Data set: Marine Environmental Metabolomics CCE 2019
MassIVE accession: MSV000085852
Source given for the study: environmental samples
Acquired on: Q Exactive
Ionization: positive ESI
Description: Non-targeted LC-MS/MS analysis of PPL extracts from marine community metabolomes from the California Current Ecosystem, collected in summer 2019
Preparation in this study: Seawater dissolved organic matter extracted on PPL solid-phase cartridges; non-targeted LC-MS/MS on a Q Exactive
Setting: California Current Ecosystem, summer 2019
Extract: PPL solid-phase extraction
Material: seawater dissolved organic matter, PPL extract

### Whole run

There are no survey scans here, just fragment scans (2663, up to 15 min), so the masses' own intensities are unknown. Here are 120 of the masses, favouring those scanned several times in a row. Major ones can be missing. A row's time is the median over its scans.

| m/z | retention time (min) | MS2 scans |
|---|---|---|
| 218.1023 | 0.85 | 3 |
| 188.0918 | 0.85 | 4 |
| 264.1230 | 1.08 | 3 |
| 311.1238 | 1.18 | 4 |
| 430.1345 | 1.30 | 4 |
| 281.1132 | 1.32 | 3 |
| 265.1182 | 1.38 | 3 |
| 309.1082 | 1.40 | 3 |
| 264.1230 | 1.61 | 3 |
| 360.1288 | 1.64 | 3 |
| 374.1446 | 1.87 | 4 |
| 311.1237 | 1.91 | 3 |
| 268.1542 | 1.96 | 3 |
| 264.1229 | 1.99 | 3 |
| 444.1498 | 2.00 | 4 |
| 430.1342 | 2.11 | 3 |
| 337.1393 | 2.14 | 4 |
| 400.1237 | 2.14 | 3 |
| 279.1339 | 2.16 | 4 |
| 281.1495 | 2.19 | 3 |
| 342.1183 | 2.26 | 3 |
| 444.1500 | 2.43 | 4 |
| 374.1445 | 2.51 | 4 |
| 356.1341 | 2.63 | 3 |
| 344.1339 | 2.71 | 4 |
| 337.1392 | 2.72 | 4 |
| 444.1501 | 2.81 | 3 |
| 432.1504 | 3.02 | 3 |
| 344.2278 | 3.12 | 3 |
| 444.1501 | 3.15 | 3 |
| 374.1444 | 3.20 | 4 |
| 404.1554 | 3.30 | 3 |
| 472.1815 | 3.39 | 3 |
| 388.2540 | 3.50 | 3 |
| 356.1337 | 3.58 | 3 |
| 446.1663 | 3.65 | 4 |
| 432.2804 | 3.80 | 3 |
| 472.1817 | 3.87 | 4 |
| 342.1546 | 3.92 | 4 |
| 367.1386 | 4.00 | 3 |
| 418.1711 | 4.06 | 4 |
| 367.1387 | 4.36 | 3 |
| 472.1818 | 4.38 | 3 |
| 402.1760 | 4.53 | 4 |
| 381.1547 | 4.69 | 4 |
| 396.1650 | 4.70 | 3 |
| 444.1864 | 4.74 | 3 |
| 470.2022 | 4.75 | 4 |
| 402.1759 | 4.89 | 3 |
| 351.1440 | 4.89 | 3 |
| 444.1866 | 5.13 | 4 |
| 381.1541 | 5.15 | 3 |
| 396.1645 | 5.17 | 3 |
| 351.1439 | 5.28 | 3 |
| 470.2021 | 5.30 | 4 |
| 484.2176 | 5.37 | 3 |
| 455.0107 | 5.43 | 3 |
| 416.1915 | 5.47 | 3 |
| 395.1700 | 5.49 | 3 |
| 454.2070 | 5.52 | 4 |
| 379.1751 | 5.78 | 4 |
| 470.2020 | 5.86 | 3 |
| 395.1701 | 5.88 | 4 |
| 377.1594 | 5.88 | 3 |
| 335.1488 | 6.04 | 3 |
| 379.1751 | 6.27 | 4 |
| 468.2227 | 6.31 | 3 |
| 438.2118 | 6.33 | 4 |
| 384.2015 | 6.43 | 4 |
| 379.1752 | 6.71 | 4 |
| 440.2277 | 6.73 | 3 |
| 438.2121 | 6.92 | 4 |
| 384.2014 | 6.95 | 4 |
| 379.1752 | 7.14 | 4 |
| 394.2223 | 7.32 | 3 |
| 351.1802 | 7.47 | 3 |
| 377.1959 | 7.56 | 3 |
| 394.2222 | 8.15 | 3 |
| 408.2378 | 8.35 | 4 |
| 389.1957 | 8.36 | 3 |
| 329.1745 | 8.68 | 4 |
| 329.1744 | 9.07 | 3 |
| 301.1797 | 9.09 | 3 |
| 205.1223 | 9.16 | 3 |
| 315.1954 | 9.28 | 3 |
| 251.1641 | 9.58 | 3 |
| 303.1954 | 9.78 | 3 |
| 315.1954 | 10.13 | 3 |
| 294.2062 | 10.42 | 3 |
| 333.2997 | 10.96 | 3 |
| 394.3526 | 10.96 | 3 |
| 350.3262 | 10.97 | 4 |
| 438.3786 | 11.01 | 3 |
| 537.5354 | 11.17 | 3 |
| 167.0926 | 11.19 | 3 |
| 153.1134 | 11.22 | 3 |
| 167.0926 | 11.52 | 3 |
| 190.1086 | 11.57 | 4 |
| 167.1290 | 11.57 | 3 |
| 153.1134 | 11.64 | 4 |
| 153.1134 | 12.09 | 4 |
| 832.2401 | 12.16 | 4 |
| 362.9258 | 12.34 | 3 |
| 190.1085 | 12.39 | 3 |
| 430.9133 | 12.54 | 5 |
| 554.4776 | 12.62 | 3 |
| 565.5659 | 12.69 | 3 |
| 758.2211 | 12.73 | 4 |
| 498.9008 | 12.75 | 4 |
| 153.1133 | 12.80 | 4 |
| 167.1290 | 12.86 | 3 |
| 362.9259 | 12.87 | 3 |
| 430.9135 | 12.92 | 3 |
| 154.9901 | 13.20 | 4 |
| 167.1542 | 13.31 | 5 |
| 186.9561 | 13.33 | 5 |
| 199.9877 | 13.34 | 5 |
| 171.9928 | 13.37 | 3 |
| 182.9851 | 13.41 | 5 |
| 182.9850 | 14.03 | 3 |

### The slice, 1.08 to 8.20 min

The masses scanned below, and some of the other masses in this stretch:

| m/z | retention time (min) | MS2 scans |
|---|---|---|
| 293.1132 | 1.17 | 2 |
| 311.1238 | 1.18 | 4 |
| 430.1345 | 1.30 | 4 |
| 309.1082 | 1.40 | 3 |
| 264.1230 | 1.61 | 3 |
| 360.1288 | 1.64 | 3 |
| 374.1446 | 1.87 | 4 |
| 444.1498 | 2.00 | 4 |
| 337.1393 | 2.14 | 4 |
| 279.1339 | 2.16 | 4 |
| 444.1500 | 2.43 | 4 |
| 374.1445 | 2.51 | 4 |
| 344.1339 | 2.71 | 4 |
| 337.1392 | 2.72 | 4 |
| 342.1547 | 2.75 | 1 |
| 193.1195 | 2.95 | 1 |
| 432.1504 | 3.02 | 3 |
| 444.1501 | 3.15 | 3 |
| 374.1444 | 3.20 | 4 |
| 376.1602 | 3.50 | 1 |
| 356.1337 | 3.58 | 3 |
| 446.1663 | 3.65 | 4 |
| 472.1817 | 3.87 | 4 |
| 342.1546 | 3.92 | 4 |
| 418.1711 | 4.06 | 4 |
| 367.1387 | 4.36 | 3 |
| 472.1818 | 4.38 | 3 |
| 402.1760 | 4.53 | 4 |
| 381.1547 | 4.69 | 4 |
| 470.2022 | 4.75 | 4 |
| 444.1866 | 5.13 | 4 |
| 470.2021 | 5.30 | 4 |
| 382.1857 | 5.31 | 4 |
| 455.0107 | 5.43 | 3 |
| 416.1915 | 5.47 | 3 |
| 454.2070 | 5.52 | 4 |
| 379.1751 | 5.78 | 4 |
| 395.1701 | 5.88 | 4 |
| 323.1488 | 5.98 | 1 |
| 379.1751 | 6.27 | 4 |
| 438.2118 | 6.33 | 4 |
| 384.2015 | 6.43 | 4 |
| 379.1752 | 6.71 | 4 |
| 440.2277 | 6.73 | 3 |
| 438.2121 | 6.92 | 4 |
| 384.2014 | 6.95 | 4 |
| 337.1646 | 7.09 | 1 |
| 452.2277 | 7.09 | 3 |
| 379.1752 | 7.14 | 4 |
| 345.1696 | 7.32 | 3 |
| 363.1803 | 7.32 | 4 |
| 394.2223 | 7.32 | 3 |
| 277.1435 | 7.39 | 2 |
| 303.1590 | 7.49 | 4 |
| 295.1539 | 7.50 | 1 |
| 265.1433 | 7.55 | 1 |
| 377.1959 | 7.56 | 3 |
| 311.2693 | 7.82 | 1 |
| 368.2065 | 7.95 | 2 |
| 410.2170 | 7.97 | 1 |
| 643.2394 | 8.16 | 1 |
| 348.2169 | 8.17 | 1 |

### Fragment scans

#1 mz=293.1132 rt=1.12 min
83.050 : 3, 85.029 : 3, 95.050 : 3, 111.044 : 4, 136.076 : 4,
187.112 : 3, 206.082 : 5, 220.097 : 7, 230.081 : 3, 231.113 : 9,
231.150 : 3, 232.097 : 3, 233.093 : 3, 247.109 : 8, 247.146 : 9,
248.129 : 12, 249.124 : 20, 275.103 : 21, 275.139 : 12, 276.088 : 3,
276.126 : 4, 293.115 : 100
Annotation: Ion formula C14H17N2O5+; adduct and structure open. Confidence 1.00.
Fragment ions: 83.050: C5H7O+; 85.029: C4H5O2+; 95.050: C6H7O+; 111.044: C6H7O2+; 136.076: C8H10NO+; 187.112: C13H15O+; 206.082: C11H12NO3+ (loss of C3H5NO2); 220.097: C12H14NO3+ (loss of C2H3NO2); 230.081: C13H12NO3+ (loss of CH5NO2); 231.113: C13H15N2O2+ (loss of CH2O3); 232.097: C13H14NO3+ (loss of CH3NO2); 233.093: C12H13N2O3+ (loss of C2H4O2); 247.109: C13H15N2O3+ (loss of CH2O2); 249.124: C13H17N2O3+ (loss of CO2); 275.103: C14H15N2O4+ (loss of H2O); 276.088: C14H14NO5+ (loss of NH3); 293.115: C14H17N2O5+ precursor

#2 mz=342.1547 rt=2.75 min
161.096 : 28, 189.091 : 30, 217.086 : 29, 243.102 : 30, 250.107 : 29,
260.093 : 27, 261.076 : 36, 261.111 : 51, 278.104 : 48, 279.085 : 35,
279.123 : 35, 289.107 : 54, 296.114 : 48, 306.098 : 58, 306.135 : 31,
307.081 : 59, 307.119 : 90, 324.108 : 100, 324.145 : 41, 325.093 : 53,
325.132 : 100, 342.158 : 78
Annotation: Losses from the precursor: H2O to 324.145, H2O + NH3 to 307.119, 2 H2O to 306.135, C2H6O to 296.114. No formula scored well. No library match.

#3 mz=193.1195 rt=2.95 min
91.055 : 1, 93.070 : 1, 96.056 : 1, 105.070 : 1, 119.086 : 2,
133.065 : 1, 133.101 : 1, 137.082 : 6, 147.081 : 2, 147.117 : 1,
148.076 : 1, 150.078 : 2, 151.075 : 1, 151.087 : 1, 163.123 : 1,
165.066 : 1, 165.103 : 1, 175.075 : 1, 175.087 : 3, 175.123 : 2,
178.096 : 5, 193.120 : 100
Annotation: Best ion formula, uncertain: C8H13N6+. The call may need more than this one scan. Confidence 0.84.
Fragment ions: 96.056: C4H6N3+ (loss of C4H7N3); 137.082: C6H9N4+ (loss of C2H4N2); 148.076: C7H8N4+•; 150.078: C6H8N5+ (loss of C2H5N); 151.087: C6H9N5+•; 175.087: C8H9N5+•; 178.096: C7H10N6+•; 193.120: C8H13N6+ precursor

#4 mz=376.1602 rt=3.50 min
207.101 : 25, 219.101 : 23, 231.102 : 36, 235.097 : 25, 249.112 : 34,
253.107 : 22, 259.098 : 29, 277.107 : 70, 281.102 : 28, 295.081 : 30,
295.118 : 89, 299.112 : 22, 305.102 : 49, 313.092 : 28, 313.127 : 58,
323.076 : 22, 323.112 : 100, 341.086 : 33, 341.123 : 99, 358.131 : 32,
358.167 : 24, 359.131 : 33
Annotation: Ion C16H26NO9+, likely [M+NH4]+ of C16H22O9; structure open. Confidence 0.98.
Fragment ions: 207.101: C12H15O3+; 231.102: C14H15O3+; 235.097: C13H15O4+; 249.112: C14H17O4+; 253.107: C13H17O5+; 277.107: C15H17O5+; 281.102: C14H17O6+; 295.081: C14H15O7+; 295.118: C15H19O6+; 305.102: C16H17O6+; 341.123: C16H21O8+ (loss of H2O + NH3)

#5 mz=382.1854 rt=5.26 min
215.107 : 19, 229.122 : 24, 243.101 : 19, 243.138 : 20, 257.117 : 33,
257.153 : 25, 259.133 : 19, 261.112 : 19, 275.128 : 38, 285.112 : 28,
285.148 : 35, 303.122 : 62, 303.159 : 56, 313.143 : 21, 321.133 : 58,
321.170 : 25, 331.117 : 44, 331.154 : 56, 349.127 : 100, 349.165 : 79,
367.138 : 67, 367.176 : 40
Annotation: Best ion formula, uncertain: C19H28NO7+.

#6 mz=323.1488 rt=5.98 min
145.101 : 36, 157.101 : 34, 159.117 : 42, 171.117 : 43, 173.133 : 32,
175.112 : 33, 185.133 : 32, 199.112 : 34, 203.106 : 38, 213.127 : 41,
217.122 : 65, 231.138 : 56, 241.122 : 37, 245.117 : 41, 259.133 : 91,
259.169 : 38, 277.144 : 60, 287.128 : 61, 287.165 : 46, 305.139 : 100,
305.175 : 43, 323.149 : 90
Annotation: Ion C17H23O6+, likely [M+H]+ of C17H22O6; structure open. Confidence 0.83.
Possible structures for C17H22O6 [M+H]+ (probability): CC1CC2OC(=O)C3(C)C2C(OC3(C)O)C2(C)C(=O)C3OC3C12 8%; CC1CCC23C4C(=O)OC2(OC2OC(=O)C4C2(C)C3(C)C)C1O 7%; CC(C)(C)C12CC3OC(=O)C4(CCCC34C13COC(=O)C3O)O2 6%; something else 79%
Fragment ions: 159.117: C12H15+; 171.117: C13H15+; 173.133: C13H17+; 175.112: C12H15O+; 185.133: C14H17+; 199.112: C14H15O+; 203.106: C13H15O2+; 213.127: C15H17O+; 217.122: C14H17O2+; 231.138: C15H19O2+ (loss of C2H4O4); 241.122: C16H17O2+; 259.133: C16H19O3+ (loss of CH2O2 + H2O); 277.144: C16H21O4+ (loss of CH2O2); 287.128: C17H19O4+ (loss of 2 H2O); 305.139: C17H21O5+ (loss of H2O); 323.149: C17H23O6+ precursor

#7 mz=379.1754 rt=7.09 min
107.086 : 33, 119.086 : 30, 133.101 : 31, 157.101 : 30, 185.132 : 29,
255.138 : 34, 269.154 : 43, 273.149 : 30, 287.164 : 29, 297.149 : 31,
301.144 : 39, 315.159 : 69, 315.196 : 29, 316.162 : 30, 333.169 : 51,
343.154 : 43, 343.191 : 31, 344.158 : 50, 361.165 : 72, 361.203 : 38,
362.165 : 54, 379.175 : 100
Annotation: Ion C20H27O7+, likely [M+H]+ of C20H26O7; structure open. Confidence 0.95.
Fragment ions: 107.086: C8H11+; 119.086: C9H11+; 185.132: C14H17+; 255.138: C17H19O2+; 269.154: C18H21O2+; 273.149: C17H21O3+; 287.164: C18H23O3+ (loss of C2H4O4); 297.149: C19H21O3+; 301.144: C18H21O4+ (loss of C2H6O3); 315.159: C19H23O4+ (loss of CH2O2 + H2O); 343.154: C20H23O5+ (loss of 2 H2O); 361.165: C20H25O6+ (loss of H2O); 379.175: C20H27O7+ precursor

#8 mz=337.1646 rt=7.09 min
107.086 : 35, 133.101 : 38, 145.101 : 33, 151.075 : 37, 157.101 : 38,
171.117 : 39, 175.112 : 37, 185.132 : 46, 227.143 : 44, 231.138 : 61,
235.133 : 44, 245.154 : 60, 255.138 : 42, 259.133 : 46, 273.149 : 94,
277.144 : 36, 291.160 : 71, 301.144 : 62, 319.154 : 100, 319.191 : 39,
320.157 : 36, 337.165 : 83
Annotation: Ion formula C18H25O6+; adduct and structure open. Confidence 1.00.
Fragment ions: 107.086: C8H11+; 151.075: C9H11O2+; 171.117: C13H15+; 175.112: C12H15O+; 185.132: C14H17+; 227.143: C16H19O+; 231.138: C15H19O2+; 235.133: C14H19O3+; 245.154: C16H21O2+ (loss of C2H4O4); 255.138: C17H19O2+; 259.133: C16H19O3+ (loss of C2H6O3); 273.149: C17H21O3+ (loss of CH2O2 + H2O); 277.144: C16H21O4+ (loss of C2H4O2); 291.160: C17H23O4+ (loss of CH2O2); 301.144: C18H21O4+ (loss of 2 H2O); 319.154: C18H23O5+ (loss of H2O); 337.165: C18H25O6+ precursor

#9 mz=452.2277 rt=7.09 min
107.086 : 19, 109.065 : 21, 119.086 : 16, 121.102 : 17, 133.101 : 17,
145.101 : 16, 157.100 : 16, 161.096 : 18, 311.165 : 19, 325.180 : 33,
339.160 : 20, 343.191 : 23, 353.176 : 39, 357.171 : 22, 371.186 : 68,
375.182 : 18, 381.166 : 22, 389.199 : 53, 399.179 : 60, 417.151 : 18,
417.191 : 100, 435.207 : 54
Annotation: Ion C23H34NO8+, likely [M+NH4]+ of C23H30O8; structure open. Confidence 0.95.
Fragment ions: 107.086: C8H11+; 109.065: C7H9O+; 119.086: C9H11+; 121.102: C9H13+; 161.096: C11H13O+; 311.165: C20H23O3+; 325.180: C21H25O3+; 339.160: C21H23O4+; 343.191: C21H27O4+; 353.176: C22H25O4+; 357.171: C21H25O5+; 371.186: C22H27O5+; 375.182: C21H27O6+ (loss of C2H7NO2); 417.191: C23H29O7+ (loss of H2O + NH3)

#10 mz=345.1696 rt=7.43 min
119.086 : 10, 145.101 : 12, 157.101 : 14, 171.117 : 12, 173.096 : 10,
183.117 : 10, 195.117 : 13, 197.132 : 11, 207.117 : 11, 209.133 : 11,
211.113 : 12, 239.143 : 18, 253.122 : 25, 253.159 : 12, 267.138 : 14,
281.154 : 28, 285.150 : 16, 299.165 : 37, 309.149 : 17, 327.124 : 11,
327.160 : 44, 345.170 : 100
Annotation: Ion formula C20H25O5+; adduct and structure open. Confidence 1.00.
Fragment ions: 119.086: C9H11+; 171.117: C13H15+; 183.117: C14H15+; 195.117: C15H15+; 197.132: C15H17+; 207.117: C16H15+; 209.133: C16H17+; 211.113: C15H15O+; 239.143: C17H19O+; 253.122: C17H17O2+ (loss of C3H8O3); 253.159: C18H21O+ (loss of C2H4O4); 267.138: C18H19O2+ (loss of C2H6O3); 281.154: C19H21O2+ (loss of CH2O2 + H2O); 285.150: C18H21O3+ (loss of C2H4O2); 299.165: C19H23O3+ (loss of CH2O2); 309.149: C20H21O3+ (loss of 2 H2O); 327.160: C20H23O4+ (loss of H2O); 345.170: C20H25O5+ precursor

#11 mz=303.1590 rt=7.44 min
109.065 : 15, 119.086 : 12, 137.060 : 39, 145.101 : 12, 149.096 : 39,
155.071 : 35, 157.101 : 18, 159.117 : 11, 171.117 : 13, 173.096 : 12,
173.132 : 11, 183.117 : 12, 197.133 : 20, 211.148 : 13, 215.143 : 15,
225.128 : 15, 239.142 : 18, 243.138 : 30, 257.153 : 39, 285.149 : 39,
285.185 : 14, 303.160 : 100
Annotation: Ion formula C18H23O4+; adduct and structure open. Confidence 1.00.
Fragment ions: 109.065: C7H9O+; 119.086: C9H11+; 137.060: C8H9O2+; 149.096: C10H13O+; 155.071: C8H11O3+; 159.117: C12H15+; 171.117: C13H15+; 173.132: C13H17+; 183.117: C14H15+; 197.133: C15H17+; 211.148: C16H19+ (loss of C2H4O4); 215.143: C15H19O+ (loss of C3H4O3); 225.128: C16H17O+ (loss of C2H6O3); 243.138: C16H19O2+ (loss of C2H4O2); 285.149: C18H21O3+ (loss of H2O); 303.160: C18H23O4+ precursor

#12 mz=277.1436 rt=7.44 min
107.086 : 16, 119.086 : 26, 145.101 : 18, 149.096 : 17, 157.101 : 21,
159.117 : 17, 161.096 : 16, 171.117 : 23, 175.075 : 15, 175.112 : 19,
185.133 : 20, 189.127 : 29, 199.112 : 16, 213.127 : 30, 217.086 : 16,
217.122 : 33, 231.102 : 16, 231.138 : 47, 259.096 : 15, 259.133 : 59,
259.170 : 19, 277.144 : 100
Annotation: Ion formula C16H21O4+; adduct and structure open. Confidence 1.00.
Fragment ions: 107.086: C8H11+; 119.086: C9H11+; 149.096: C10H13O+; 159.117: C12H15+; 161.096: C11H13O+; 171.117: C13H15+; 175.075: C11H11O2+; 175.112: C12H15O+; 185.133: C14H17+ (loss of C2H4O4); 189.127: C13H17O+ (loss of C3H4O3); 199.112: C14H15O+ (loss of C2H6O3); 213.127: C15H17O+ (loss of CH2O2 + H2O); 217.086: C13H13O3+ (loss of C3H8O); 217.122: C14H17O2+ (loss of C2H4O2); 231.102: C14H15O3+ (loss of C2H6O); 231.138: C15H19O2+ (loss of CH2O2); 259.133: C16H19O3+ (loss of H2O); 277.144: C16H21O4+ precursor

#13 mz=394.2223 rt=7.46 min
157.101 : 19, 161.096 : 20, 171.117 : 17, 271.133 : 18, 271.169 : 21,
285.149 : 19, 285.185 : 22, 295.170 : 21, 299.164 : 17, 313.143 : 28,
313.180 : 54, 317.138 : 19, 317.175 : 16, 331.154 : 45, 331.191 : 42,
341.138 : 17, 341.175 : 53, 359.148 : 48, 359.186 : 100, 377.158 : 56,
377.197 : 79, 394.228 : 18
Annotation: Ion C21H32NO6+, likely [M+NH4]+ of C21H28O6; structure open. Confidence 0.97.
Fragment ions: 161.096: C11H13O+; 171.117: C13H15+; 285.149: C18H21O3+; 285.185: C19H25O2+; 295.170: C20H23O2+; 299.164: C19H23O3+; 313.180: C20H25O3+; 317.175: C19H25O4+ (loss of C2H7NO2); 331.191: C20H27O4+ (loss of CH5NO2); 341.175: C21H25O4+ (loss of 2 H2O + NH3); 359.186: C21H27O5+ (loss of H2O + NH3); 377.197: C21H29O6+ (loss of NH3); 394.228: C21H32NO6+ precursor

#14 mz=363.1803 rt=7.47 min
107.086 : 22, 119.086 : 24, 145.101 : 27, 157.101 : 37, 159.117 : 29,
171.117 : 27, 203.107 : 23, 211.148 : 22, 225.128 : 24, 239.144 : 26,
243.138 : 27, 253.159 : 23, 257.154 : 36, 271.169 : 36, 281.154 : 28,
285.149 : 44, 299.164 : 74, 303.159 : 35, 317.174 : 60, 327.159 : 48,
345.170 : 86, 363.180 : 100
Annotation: Ion C20H27O6+, likely [M+H]+ of C20H26O6; structure open. Confidence 0.93.
Fragment ions: 107.086: C8H11+; 119.086: C9H11+; 159.117: C12H15+; 171.117: C13H15+; 203.107: C13H15O2+; 211.148: C16H19+; 225.128: C16H17O+; 239.144: C17H19O+; 243.138: C16H19O2+; 253.159: C18H21O+; 257.154: C17H21O2+; 271.169: C18H23O2+ (loss of C2H4O4); 281.154: C19H21O2+; 285.149: C18H21O3+ (loss of C2H6O3); 299.164: C19H23O3+ (loss of CH2O2 + H2O); 303.159: C18H23O4+ (loss of C2H4O2); 327.159: C20H23O4+ (loss of 2 H2O); 345.170: C20H25O5+ (loss of H2O); 363.180: C20H27O6+ precursor

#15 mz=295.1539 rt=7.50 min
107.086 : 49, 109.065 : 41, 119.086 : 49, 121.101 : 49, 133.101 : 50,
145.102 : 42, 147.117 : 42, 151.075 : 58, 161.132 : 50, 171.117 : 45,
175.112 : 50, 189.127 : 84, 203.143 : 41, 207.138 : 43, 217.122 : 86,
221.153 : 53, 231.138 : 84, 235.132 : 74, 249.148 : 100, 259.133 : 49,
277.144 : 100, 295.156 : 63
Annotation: Ion C16H23O5+, likely [M+H]+ of C16H22O5; structure open. Confidence 0.80.
Fragment ions: 107.086: C8H11+; 109.065: C7H9O+; 119.086: C9H11+; 121.101: C9H13+; 147.117: C11H15+; 151.075: C9H11O2+; 161.132: C12H17+; 171.117: C13H15+; 175.112: C12H15O+; 189.127: C13H17O+; 203.143: C14H19O+ (loss of C2H4O4); 207.138: C13H19O2+ (loss of C3H4O3); 217.122: C14H17O2+ (loss of C2H6O3); 221.153: C14H21O2+ (loss of C2H2O3); 231.138: C15H19O2+ (loss of CH2O2 + H2O); 259.133: C16H19O3+ (loss of 2 H2O); 277.144: C16H21O4+ (loss of H2O); 295.156: C16H23O5+ precursor

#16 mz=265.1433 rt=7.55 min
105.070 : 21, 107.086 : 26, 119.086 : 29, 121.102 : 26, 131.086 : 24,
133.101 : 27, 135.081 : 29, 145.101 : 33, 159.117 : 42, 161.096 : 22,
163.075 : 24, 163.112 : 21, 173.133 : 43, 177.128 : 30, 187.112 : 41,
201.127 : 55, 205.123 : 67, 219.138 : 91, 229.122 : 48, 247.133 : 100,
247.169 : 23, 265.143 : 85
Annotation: Tentatively CC(C(=O)O)=C1CCC2(C)CCC(=O)C(C)C2C1=O or a related isomer (C15H20O4, [M+H]+). Confidence 0.58.
Possible structures for C15H20O4 [M+H]+ (probability): CC(C(=O)O)=C1CCC2(C)CCC(=O)C(C)C2C1=O 10%; something else 90%
Fragment ions: 105.070: C8H9+; 107.086: C8H11+; 119.086: C9H11+; 121.102: C9H13+; 131.086: C10H11+; 135.081: C9H11O+; 159.117: C12H15+; 161.096: C11H13O+; 163.075: C10H11O2+; 163.112: C11H15O+; 173.133: C13H17+ (loss of C2H4O4); 177.128: C12H17O+ (loss of C3H4O3); 187.112: C13H15O+ (loss of C2H6O3); 201.127: C14H17O+ (loss of CH2O2 + H2O); 205.123: C13H17O2+ (loss of C2H4O2); 219.138: C14H19O2+ (loss of CH2O2); 229.122: C15H17O2+ (loss of 2 H2O); 247.133: C15H19O3+ (loss of H2O); 265.143: C15H21O4+ precursor

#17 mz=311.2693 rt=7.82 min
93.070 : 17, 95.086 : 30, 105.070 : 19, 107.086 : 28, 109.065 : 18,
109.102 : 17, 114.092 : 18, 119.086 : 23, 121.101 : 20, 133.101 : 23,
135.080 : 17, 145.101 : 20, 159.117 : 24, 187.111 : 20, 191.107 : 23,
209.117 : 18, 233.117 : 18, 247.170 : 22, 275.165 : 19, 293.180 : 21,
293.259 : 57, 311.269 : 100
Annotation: Best ion formula, uncertain: C18H35N2O2+. This scan alone may not settle the call. Confidence 0.79.
Fragment ions: 93.070: C7H9+; 95.086: C7H11+; 105.070: C8H9+; 107.086: C8H11+; 109.065: C7H9O+; 109.102: C8H13+; 114.092: C6H12NO+; 119.086: C9H11+; 121.101: C9H13+; 135.080: C9H11O+; 159.117: C12H15+; 293.259: C18H33N2O+ (loss of H2O); 311.269: C18H35N2O2+ precursor

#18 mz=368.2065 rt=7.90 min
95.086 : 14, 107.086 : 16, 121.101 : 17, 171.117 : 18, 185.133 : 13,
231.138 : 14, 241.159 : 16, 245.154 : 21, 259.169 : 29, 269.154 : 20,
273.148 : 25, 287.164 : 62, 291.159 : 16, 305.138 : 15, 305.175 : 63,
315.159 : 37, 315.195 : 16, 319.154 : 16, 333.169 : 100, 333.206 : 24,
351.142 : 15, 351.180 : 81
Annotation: Ion C19H30NO6+, likely [M+NH4]+ of C19H26O6; structure open. Confidence 0.97.
Fragment ions: 95.086: C7H11+; 107.086: C8H11+; 121.101: C9H13+; 171.117: C13H15+; 185.133: C14H17+; 231.138: C15H19O2+; 241.159: C17H21O+; 245.154: C16H21O2+; 259.169: C17H23O2+; 269.154: C18H21O2+; 273.148: C17H21O3+; 287.164: C18H23O3+; 291.159: C17H23O4+ (loss of C2H7NO2); 351.180: C19H27O6+ (loss of NH3)

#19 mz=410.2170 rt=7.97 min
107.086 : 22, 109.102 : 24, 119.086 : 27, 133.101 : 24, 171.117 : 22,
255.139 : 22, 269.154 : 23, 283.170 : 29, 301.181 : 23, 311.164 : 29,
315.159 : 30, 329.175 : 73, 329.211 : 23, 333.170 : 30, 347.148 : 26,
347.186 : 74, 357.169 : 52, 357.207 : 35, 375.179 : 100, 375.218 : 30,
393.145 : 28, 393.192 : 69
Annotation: Ion C21H32NO7+, likely [M+NH4]+ of C21H28O7; structure open. Confidence 0.91.
Fragment ions: 107.086: C8H11+; 109.102: C8H13+; 119.086: C9H11+; 171.117: C13H15+; 269.154: C18H21O2+; 283.170: C19H23O2+; 301.181: C19H25O3+; 311.164: C20H23O3+; 329.175: C20H25O4+; 333.170: C19H25O5+ (loss of C2H7NO2); 347.186: C20H27O5+ (loss of CH5NO2); 393.192: C21H29O7+ (loss of NH3)

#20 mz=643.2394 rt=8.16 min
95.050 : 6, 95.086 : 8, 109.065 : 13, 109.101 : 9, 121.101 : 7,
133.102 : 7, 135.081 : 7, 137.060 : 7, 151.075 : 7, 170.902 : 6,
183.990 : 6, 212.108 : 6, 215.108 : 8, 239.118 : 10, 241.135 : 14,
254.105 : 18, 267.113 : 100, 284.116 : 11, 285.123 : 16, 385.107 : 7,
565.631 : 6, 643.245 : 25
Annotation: Ion C34H35N4O9+, likely [M+H]+ of C34H34N4O9; structure open. This scan alone may not settle the call. Confidence 0.84.
Fragment ions: 95.050: C6H7O+; 95.086: C7H11+; 109.065: C7H9O+; 109.101: C8H13+; 121.101: C9H13+; 135.081: C9H11O+; 137.060: C8H9O2+; 151.075: C9H11O2+; 212.108: C14H14NO+; 215.108: C14H15O2+; 239.118: C15H15N2O+; 241.135: C15H17N2O+; 254.105: C15H14N2O2+•; 267.113: C16H15N2O2+; 284.116: C16H16N2O3+•; 643.245: C34H35N4O9+ precursor

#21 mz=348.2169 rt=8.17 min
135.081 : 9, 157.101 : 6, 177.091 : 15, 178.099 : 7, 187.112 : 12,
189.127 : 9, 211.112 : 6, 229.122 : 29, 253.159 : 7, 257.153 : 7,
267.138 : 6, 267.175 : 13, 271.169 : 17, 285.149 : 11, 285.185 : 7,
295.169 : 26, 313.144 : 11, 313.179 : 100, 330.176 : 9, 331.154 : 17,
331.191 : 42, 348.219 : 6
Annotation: Ion C20H30NO4+, likely [M+NH4]+ of C20H26O4; structure open.

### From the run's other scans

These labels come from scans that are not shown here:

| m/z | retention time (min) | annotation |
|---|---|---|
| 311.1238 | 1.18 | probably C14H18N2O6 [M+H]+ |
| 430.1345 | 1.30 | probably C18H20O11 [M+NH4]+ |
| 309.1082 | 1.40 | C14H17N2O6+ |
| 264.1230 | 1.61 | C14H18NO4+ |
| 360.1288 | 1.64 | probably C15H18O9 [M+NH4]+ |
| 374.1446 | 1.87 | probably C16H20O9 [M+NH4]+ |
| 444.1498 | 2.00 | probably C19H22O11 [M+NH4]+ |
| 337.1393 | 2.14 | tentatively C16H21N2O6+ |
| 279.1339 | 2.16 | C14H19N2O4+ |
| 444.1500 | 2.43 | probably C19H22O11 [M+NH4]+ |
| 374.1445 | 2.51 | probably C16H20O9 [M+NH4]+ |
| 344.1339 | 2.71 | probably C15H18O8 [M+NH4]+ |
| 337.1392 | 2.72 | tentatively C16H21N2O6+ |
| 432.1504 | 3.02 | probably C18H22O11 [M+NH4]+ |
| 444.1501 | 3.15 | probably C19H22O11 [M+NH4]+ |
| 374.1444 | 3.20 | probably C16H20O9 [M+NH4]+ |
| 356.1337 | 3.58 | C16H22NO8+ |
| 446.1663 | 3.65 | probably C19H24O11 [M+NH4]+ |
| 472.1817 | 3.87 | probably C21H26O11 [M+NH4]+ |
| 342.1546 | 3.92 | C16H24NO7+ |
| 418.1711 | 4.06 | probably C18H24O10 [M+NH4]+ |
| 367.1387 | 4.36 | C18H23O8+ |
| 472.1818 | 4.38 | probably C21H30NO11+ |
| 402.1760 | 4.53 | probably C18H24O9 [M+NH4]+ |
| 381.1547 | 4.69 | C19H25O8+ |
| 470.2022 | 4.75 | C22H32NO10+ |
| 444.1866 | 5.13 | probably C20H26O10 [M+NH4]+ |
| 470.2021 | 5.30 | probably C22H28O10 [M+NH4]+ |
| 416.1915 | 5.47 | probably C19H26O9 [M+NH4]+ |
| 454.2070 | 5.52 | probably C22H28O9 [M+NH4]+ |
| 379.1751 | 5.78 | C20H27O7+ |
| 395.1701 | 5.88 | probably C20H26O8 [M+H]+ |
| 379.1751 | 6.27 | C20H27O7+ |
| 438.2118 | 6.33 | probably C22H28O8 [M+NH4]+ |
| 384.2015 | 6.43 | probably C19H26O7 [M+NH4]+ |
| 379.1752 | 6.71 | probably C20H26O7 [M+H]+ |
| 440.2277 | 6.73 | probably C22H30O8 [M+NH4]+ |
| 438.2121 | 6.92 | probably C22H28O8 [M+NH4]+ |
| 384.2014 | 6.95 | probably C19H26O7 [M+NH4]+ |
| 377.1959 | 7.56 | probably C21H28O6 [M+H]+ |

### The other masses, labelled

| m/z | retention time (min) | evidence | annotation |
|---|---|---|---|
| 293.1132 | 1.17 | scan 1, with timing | probably [M+H-H2O]+ of the molecule that gives 311.1238 (C14H18N2O6) |
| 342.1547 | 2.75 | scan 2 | not assigned |
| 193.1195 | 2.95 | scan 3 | tentatively C8H13N6+ |
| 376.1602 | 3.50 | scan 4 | probably C16H22O9 [M+NH4]+ |
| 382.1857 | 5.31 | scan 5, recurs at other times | tentatively C19H28NO7+ (perhaps background, or a peak's tail) |
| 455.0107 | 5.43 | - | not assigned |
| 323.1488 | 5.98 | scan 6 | probably C17H22O6 [M+H]+ |
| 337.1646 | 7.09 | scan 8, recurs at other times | C18H25O6+ (perhaps background, or a peak's tail) |
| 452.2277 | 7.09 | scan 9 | probably C23H30O8 [M+NH4]+ |
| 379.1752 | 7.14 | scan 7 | probably C20H26O7 [M+H]+ |
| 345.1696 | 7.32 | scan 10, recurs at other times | C20H25O5+ (perhaps background, or a peak's tail) |
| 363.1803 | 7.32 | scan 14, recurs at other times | probably C20H26O6 [M+H]+ (perhaps background, or a peak's tail) |
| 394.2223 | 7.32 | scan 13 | probably C21H28O6 [M+NH4]+ |
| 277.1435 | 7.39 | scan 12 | C16H21O4+ |
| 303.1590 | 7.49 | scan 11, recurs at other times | C18H23O4+ (perhaps background, or a peak's tail) |
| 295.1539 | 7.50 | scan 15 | probably C16H22O5 [M+H]+ |
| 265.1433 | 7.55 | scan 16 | tentatively CC(C(=O)O)=C1CCC2(C)CCC(=O)C(C)C2C1=O or an isomer, C15H20O4 [M+H]+ |
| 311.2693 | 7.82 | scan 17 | tentatively C18H35N2O2+ |
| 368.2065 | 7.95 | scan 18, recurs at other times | probably C19H26O6 [M+NH4]+ (perhaps background, or a peak's tail) |
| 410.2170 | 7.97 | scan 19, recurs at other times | probably C21H28O7 [M+NH4]+ (perhaps background, or a peak's tail) |
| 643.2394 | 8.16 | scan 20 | probably C34H34N4O9 [M+H]+ |
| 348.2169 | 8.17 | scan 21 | probably C20H26O4 [M+NH4]+ |

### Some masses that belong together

- At 1.18 min, 2 masses probably come from one molecule, C14H18N2O6: 311.1238 [M+H]+ and 293.1132 [M+H-H2O]+.